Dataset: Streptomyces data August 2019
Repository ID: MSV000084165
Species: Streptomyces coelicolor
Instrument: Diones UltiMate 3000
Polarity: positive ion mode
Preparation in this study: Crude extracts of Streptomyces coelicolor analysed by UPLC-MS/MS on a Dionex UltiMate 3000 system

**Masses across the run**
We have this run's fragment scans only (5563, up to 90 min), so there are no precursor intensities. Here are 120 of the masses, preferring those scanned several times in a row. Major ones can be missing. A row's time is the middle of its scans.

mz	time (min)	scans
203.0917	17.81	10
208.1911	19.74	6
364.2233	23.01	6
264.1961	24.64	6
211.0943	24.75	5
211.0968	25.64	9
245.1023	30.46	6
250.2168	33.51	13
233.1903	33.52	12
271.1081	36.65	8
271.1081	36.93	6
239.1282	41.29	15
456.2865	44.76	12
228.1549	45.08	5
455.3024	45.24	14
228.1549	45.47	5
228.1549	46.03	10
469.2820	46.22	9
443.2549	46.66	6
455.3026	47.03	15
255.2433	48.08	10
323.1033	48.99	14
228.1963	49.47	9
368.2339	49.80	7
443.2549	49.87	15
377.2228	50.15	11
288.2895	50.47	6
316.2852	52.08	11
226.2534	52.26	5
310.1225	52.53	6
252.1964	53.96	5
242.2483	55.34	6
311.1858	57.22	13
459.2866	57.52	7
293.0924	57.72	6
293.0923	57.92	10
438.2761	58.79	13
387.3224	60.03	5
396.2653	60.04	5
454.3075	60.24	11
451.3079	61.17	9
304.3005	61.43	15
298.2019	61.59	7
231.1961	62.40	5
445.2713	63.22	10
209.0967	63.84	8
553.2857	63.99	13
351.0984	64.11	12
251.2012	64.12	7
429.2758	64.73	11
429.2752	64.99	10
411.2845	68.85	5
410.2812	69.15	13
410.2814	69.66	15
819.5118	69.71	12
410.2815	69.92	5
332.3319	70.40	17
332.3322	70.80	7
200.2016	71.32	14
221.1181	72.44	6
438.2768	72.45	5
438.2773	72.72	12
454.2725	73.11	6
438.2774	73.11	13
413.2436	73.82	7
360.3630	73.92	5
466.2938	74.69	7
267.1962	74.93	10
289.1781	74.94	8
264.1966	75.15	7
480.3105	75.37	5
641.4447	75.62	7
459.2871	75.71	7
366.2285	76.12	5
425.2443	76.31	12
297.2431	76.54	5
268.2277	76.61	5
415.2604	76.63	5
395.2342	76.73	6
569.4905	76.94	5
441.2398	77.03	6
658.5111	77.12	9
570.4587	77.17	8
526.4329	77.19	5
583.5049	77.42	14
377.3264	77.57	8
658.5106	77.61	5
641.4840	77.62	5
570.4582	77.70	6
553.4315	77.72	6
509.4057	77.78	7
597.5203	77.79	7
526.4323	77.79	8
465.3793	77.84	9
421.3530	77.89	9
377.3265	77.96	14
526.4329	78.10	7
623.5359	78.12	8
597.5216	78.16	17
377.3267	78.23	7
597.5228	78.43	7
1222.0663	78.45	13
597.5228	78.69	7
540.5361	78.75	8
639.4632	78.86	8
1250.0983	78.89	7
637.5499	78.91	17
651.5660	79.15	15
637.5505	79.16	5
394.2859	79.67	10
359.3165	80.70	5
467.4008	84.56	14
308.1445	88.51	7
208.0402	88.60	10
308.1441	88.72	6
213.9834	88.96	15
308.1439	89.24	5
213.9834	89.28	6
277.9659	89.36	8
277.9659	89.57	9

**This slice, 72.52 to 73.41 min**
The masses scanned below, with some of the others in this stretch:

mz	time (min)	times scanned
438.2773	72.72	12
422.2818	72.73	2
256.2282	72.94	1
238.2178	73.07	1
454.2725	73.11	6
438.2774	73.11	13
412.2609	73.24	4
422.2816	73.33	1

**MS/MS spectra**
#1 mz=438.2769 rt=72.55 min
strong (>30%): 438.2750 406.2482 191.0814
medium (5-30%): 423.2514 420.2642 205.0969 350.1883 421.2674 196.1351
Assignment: Best ion formula, uncertain: C26H36N3O3+.
Fragment ions:
  191.0814 = C10H11N2O2+
  205.0969 = C11H13N2O2+
  406.2482 = C25H32N3O2+ (CH4O lost)
  420.2642 = C26H34N3O2+ (H2O lost)
  423.2514 = C25H33N3O3+•
  438.2750 = C26H36N3O3+ precursor
Chance of each structure for C26H35N3O3 [M+H]+:
  0.09 COC(=O)c1ccc2[nH]c(CC3CC(C(C)C)C(CNC(=O)C4CCC4)C=C3C)nc2c1
  0.07 COC(=O)CCCCCCCCCCc1ccc(C=C2N=C(c3ccc[nH]3)C=C2OC)[nH]1 (in silico)
  0.84 other

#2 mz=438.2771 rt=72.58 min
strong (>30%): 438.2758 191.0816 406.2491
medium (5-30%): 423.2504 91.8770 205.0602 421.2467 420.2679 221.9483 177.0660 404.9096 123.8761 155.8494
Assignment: Best ion formula, uncertain: C26H36N3O3+.
Fragment ions:
  177.0660 = C9H9N2O2+
  191.0816 = C10H11N2O2+
  205.0602 = C10H9N2O3+
  406.2491 = C25H32N3O2+ (CH4O lost)
  423.2504 = C25H33N3O3+•
  438.2758 = C26H36N3O3+ precursor
Chance of each structure for C26H35N3O3 [M+H]+:
  0.09 COC(=O)c1ccc2[nH]c(CC3CC(C(C)C)C(CNC(=O)C4CCC4)C=C3C)nc2c1
  0.07 COC(=O)CCCCCCCCCCc1ccc(C=C2N=C(c3ccc[nH]3)C=C2OC)[nH]1 (in silico)
  0.84 other

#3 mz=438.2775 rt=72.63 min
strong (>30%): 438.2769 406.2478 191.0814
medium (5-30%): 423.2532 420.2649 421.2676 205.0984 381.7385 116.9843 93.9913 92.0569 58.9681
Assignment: Best ion formula, uncertain: C26H36N3O3+.
Fragment ions:
  191.0814 = C10H11N2O2+
  205.0984 = C11H13N2O2+
  406.2478 = C25H32N3O2+ (CH4O lost)
  420.2649 = C26H34N3O2+ (H2O lost)
  423.2532 = C25H33N3O3+•
  438.2769 = C26H36N3O3+ precursor
Chance of each structure for C26H35N3O3 [M+H]+:
  0.09 COC(=O)c1ccc2[nH]c(CC3CC(C(C)C)C(CNC(=O)C4CCC4)C=C3C)nc2c1
  0.07 COC(=O)CCCCCCCCCCc1ccc(C=C2N=C(c3ccc[nH]3)C=C2OC)[nH]1 (in silico)
  0.84 other

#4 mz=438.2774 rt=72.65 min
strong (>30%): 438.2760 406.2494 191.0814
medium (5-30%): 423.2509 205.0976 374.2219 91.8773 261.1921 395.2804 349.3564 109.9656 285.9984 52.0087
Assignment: Best ion formula, uncertain: C26H36N3O3+.
Fragment ions:
  191.0814 = C10H11N2O2+
  205.0976 = C11H13N2O2+
  374.2219 = C24H28N3O+
  406.2494 = C25H32N3O2+ (CH4O lost)
  423.2509 = C25H33N3O3+•
  438.2760 = C26H36N3O3+ precursor
Chance of each structure for C26H35N3O3 [M+H]+:
  0.09 COC(=O)c1ccc2[nH]c(CC3CC(C(C)C)C(CNC(=O)C4CCC4)C=C3C)nc2c1
  0.07 COC(=O)CCCCCCCCCCc1ccc(C=C2N=C(c3ccc[nH]3)C=C2OC)[nH]1 (in silico)
  0.84 other

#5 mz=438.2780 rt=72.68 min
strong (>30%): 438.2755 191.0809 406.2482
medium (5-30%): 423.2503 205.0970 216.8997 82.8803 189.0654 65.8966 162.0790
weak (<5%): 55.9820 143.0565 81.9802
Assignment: Best ion formula, uncertain: C26H36N3O3+.
Fragment ions:
  189.0654 = C10H9N2O2+
  191.0809 = C10H11N2O2+
  205.0970 = C11H13N2O2+
  406.2482 = C25H32N3O2+ (CH4O lost)
  423.2503 = C25H33N3O3+•
  438.2755 = C26H36N3O3+ precursor
Chance of each structure for C26H35N3O3 [M+H]+:
  0.09 COC(=O)c1ccc2[nH]c(CC3CC(C(C)C)C(CNC(=O)C4CCC4)C=C3C)nc2c1
  0.07 COC(=O)CCCCCCCCCCc1ccc(C=C2N=C(c3ccc[nH]3)C=C2OC)[nH]1 (in silico)
  0.84 other

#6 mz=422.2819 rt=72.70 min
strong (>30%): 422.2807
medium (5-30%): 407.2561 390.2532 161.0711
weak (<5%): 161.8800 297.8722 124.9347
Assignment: The ion is C26H36N3O2+.
Fragment ions:
  161.0711 = C9H9N2O+
  390.2532 = C25H32N3O+ (CH4O lost)
  407.2561 = C25H33N3O2+•
  422.2807 = C26H36N3O2+ precursor
Chance of each structure for C26H35N3O2 [M+H]+:
  0.11 COc1cc(-c2ccc[nH]2)[nH]c1C=C1C=CC(CCCCCCCCCCC(C)=O)=N1 (in silico)
  0.89 other

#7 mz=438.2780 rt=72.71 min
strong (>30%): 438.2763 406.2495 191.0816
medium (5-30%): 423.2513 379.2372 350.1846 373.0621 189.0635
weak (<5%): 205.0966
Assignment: Best ion formula, uncertain: C26H36N3O3+.
Fragment ions:
  191.0816 = C10H11N2O2+
  205.0966 = C11H13N2O2+
  379.2372 = C24H31N2O2+ (C2H5NO lost)
  406.2495 = C25H32N3O2+ (CH4O lost)
  423.2513 = C25H33N3O3+•
  438.2763 = C26H36N3O3+ precursor
Chance of each structure for C26H35N3O3 [M+H]+:
  0.09 COC(=O)c1ccc2[nH]c(CC3CC(C(C)C)C(CNC(=O)C4CCC4)C=C3C)nc2c1
  0.07 COC(=O)CCCCCCCCCCc1ccc(C=C2N=C(c3ccc[nH]3)C=C2OC)[nH]1 (in silico)
  0.84 other

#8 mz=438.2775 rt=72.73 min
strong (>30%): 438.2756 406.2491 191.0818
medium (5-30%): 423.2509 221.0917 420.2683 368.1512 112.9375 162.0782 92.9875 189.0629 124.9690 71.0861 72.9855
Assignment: Best ion formula, uncertain: C26H36N3O3+.
Fragment ions:
  71.0861 = C5H11+
  162.0782 = C9H10N2O+•
  191.0818 = C10H11N2O2+
  221.0917 = C11H13N2O3+
  406.2491 = C25H32N3O2+ (CH4O lost)
  423.2509 = C25H33N3O3+•
  438.2756 = C26H36N3O3+ precursor
Chance of each structure for C26H35N3O3 [M+H]+:
  0.09 COC(=O)c1ccc2[nH]c(CC3CC(C(C)C)C(CNC(=O)C4CCC4)C=C3C)nc2c1
  0.07 COC(=O)CCCCCCCCCCc1ccc(C=C2N=C(c3ccc[nH]3)C=C2OC)[nH]1 (in silico)
  0.84 other

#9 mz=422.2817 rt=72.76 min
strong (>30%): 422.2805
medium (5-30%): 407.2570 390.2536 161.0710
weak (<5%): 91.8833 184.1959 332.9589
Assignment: The ion is C26H36N3O2+. This scan alone may not settle the call.
Fragment ions:
  161.0710 = C9H9N2O+
  390.2536 = C25H32N3O+ (CH4O lost)
  407.2570 = C25H33N3O2+•
  422.2805 = C26H36N3O2+ precursor

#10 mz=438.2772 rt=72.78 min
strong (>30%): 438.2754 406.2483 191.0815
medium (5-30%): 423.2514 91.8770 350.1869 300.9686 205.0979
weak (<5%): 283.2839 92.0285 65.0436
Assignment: Best ion formula, uncertain: C26H36N3O3+.
Fragment ions:
  191.0815 = C10H11N2O2+
  205.0979 = C11H13N2O2+
  350.1869 = C21H24N3O2+ (C5H12O lost)
  406.2483 = C25H32N3O2+ (CH4O lost)
  423.2514 = C25H33N3O3+•
  438.2754 = C26H36N3O3+ precursor
Chance of each structure for C26H35N3O3 [M+H]+:
  0.09 COC(=O)c1ccc2[nH]c(CC3CC(C(C)C)C(CNC(=O)C4CCC4)C=C3C)nc2c1
  0.07 COC(=O)CCCCCCCCCCc1ccc(C=C2N=C(c3ccc[nH]3)C=C2OC)[nH]1 (in silico)
  0.84 other

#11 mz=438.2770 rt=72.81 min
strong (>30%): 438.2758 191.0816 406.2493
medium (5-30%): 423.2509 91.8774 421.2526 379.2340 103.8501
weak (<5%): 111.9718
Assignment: Best ion formula, uncertain: C26H36N3O3+.
Fragment ions:
  191.0816 = C10H11N2O2+
  406.2493 = C25H32N3O2+ (CH4O lost)
  423.2509 = C25H33N3O3+•
  438.2758 = C26H36N3O3+ precursor
Chance of each structure for C26H35N3O3 [M+H]+:
  0.09 COC(=O)c1ccc2[nH]c(CC3CC(C(C)C)C(CNC(=O)C4CCC4)C=C3C)nc2c1
  0.07 COC(=O)CCCCCCCCCCc1ccc(C=C2N=C(c3ccc[nH]3)C=C2OC)[nH]1 (in silico)
  0.84 other

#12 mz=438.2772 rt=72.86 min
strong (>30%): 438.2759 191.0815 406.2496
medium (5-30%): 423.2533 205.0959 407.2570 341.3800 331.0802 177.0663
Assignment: Best ion formula, uncertain: C26H36N3O3+.
Fragment ions:
  177.0663 = C9H9N2O2+
  191.0815 = C10H11N2O2+
  406.2496 = C25H32N3O2+ (CH4O lost)
  407.2570 = C25H33N3O2+•
  423.2533 = C25H33N3O3+•
  438.2759 = C26H36N3O3+ precursor
Chance of each structure for C26H35N3O3 [M+H]+:
  0.09 COC(=O)c1ccc2[nH]c(CC3CC(C(C)C)C(CNC(=O)C4CCC4)C=C3C)nc2c1
  0.07 COC(=O)CCCCCCCCCCc1ccc(C=C2N=C(c3ccc[nH]3)C=C2OC)[nH]1 (in silico)
  0.84 other

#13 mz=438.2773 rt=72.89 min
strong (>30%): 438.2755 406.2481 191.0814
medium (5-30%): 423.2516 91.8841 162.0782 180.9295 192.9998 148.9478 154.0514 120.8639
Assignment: Best ion formula, uncertain: C26H36N3O3+.
Fragment ions:
  162.0782 = C9H10N2O+•
  191.0814 = C10H11N2O2+
  406.2481 = C25H32N3O2+ (CH4O lost)
  423.2516 = C25H33N3O3+•
  438.2755 = C26H36N3O3+ precursor
Chance of each structure for C26H35N3O3 [M+H]+:
  0.09 COC(=O)c1ccc2[nH]c(CC3CC(C(C)C)C(CNC(=O)C4CCC4)C=C3C)nc2c1
  0.07 COC(=O)CCCCCCCCCCc1ccc(C=C2N=C(c3ccc[nH]3)C=C2OC)[nH]1 (in silico)
  0.84 other

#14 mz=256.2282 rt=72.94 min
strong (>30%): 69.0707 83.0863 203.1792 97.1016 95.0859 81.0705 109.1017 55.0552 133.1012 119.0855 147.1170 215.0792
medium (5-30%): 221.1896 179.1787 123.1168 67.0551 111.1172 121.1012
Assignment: The ion is C15H30NO2+.
Fragment ions:
  55.0552 = C4H7+
  67.0551 = C5H7+ (C10H23NO2 lost)
  69.0707 = C5H9+ (C10H21NO2 lost)
  81.0705 = C6H9+ (C9H21NO2 lost)
  83.0863 = C6H11+ (C9H19NO2 lost)
  95.0859 = C7H11+ (C8H19NO2 lost)
  97.1016 = C7H13+ (C8H17NO2 lost)
  109.1017 = C8H13+ (C7H17NO2 lost)
  111.1172 = C8H15+ (C7H15NO2 lost)
  119.0855 = C9H11+
  121.1012 = C9H13+
  123.1168 = C9H15+ (C6H15NO2 lost)
  133.1012 = C10H13+
  203.1792 = C15H23+ (2 H2O + NH3 lost)
  221.1896 = C15H25O+ (H2O + NH3 lost)

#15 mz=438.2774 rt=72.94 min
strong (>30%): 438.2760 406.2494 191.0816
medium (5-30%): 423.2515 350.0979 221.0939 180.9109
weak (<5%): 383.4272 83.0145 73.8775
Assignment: Best ion formula, uncertain: C26H36N3O3+.
Fragment ions:
  191.0816 = C10H11N2O2+
  406.2494 = C25H32N3O2+ (CH4O lost)
  423.2515 = C25H33N3O3+•
  438.2760 = C26H36N3O3+ precursor
Chance of each structure for C26H35N3O3 [M+H]+:
  0.09 COC(=O)c1ccc2[nH]c(CC3CC(C(C)C)C(CNC(=O)C4CCC4)C=C3C)nc2c1
  0.07 COC(=O)CCCCCCCCCCc1ccc(C=C2N=C(c3ccc[nH]3)C=C2OC)[nH]1 (in silico)
  0.84 other

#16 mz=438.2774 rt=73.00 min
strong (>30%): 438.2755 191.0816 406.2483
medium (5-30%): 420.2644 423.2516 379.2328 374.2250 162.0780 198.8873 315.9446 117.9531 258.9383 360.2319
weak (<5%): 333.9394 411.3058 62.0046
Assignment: Tentative formulas, best first: C26H36N3O3+, score 0.17. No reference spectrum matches.

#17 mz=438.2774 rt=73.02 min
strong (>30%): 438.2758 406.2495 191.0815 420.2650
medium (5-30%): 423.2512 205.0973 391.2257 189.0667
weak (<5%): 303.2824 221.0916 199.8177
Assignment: Tentative formulas, best first: C26H36N3O3+, score 0.25. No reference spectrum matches.

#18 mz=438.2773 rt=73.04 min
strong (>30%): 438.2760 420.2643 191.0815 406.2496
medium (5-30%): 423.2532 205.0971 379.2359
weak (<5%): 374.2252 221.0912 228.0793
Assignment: Tentative formulas, best first: C26H36N3O3+, score 0.24. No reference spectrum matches.

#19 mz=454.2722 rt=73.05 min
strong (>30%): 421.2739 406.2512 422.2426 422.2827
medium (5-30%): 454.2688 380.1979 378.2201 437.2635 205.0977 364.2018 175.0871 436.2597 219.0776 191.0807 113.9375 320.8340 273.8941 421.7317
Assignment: Tentative formulas, best first: C26H36N3O4+, score 0.09. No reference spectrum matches.

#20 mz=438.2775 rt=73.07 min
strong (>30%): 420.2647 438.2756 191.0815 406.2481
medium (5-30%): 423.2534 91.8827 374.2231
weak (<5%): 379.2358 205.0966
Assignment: Tentative formulas, best first: C26H36N3O3+, score 0.19. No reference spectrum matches.

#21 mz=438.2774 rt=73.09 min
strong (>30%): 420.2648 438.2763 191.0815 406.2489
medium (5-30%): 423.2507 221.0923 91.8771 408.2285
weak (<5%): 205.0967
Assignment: Tentative formulas, best first: C26H36N3O3+, score 0.19. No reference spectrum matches.

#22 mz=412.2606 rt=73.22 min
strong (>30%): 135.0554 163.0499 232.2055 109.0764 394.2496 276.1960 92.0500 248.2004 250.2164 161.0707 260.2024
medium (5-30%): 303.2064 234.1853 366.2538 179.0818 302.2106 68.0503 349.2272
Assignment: Best ion formula, uncertain: C24H34N3O3+.
Fragment ions:
  68.0503 = C4H6N+
  92.0500 = C6H6N+
  109.0764 = C6H9N2+
  135.0554 = C7H7N2O+
  161.0707 = C9H9N2O+
  163.0499 = C8H7N2O2+
  179.0818 = C9H11N2O2+
  232.2055 = C16H26N+ (C8H8N2O3 lost)
  234.1853 = C15H24NO+ (C9H10N2O2 lost)
  248.2004 = C16H26NO+ (C8H8N2O2 lost)
  250.2164 = C16H28NO+ (C8H6N2O2 lost)
  260.2024 = C17H26NO+ (C7H8N2O2 lost)
  276.1960 = C17H26NO2+ (C7H8N2O lost)
  302.2106 = C19H28NO2+ (C5H6N2O lost)
  303.2064 = C18H27N2O2+ (C6H7NO lost)
  349.2272 = C23H29N2O+ (CH5NO2 lost)
  366.2538 = C23H32N3O+ (CH2O2 lost)
  394.2496 = C24H32N3O2+ (H2O lost)

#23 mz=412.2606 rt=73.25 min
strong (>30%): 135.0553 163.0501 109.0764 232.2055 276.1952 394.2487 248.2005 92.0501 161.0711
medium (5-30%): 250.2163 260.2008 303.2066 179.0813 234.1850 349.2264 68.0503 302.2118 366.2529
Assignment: Best ion formula, uncertain: C24H34N3O3+.
Fragment ions:
  68.0503 = C4H6N+
  92.0501 = C6H6N+
  109.0764 = C6H9N2+
  135.0553 = C7H7N2O+
  161.0711 = C9H9N2O+
  163.0501 = C8H7N2O2+
  179.0813 = C9H11N2O2+
  232.2055 = C16H26N+ (C8H8N2O3 lost)
  234.1850 = C15H24NO+ (C9H10N2O2 lost)
  248.2005 = C16H26NO+ (C8H8N2O2 lost)
  250.2163 = C16H28NO+ (C8H6N2O2 lost)
  260.2008 = C17H26NO+ (C7H8N2O2 lost)
  276.1952 = C17H26NO2+ (C7H8N2O lost)
  302.2118 = C19H28NO2+ (C5H6N2O lost)
  303.2066 = C18H27N2O2+ (C6H7NO lost)
  349.2264 = C23H29N2O+ (CH5NO2 lost)
  366.2529 = C23H32N3O+ (CH2O2 lost)
  394.2487 = C24H32N3O2+ (H2O lost)

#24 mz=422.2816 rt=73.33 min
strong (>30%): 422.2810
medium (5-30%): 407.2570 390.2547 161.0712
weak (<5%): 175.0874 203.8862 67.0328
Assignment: The ion is C26H36N3O2+.
Fragment ions:
  161.0712 = C9H9N2O+
  175.0874 = C10H11N2O+
  390.2547 = C25H32N3O+ (CH4O lost)
  407.2570 = C25H33N3O2+•
  422.2810 = C26H36N3O2+ precursor
Chance of each structure for C26H35N3O2 [M+H]+:
  0.11 COc1cc(-c2ccc[nH]2)[nH]c1C=C1C=CC(CCCCCCCCCCC(C)=O)=N1 (in silico)
  0.89 other

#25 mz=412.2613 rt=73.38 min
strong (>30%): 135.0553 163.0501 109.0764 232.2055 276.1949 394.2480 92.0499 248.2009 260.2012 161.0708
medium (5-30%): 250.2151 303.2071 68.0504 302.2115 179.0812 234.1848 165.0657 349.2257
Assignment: Best ion formula, uncertain: C24H34N3O3+.
Fragment ions:
  68.0504 = C4H6N+
  92.0499 = C6H6N+
  109.0764 = C6H9N2+
  135.0553 = C7H7N2O+
  161.0708 = C9H9N2O+
  163.0501 = C8H7N2O2+
  165.0657 = C8H9N2O2+
  179.0812 = C9H11N2O2+
  232.2055 = C16H26N+ (C8H8N2O3 lost)
  234.1848 = C15H24NO+ (C9H10N2O2 lost)
  248.2009 = C16H26NO+ (C8H8N2O2 lost)
  260.2012 = C17H26NO+ (C7H8N2O2 lost)
  276.1949 = C17H26NO2+ (C7H8N2O lost)
  302.2115 = C19H28NO2+ (C5H6N2O lost)
  303.2071 = C18H27N2O2+ (C6H7NO lost)
  394.2480 = C24H32N3O2+ (H2O lost)

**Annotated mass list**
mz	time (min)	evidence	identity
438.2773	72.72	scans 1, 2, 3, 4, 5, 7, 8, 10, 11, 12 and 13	tentatively C26H36N3O3+
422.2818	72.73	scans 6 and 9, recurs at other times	C26H36N3O2+ (perhaps background, or a peak's tail)
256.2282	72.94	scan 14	C15H30NO2+
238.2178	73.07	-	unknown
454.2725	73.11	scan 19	unknown
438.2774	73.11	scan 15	tentatively C26H36N3O3+
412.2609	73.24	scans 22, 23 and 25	tentatively C24H34N3O3+
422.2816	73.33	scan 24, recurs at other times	C26H36N3O2+ (perhaps background, or a peak's tail)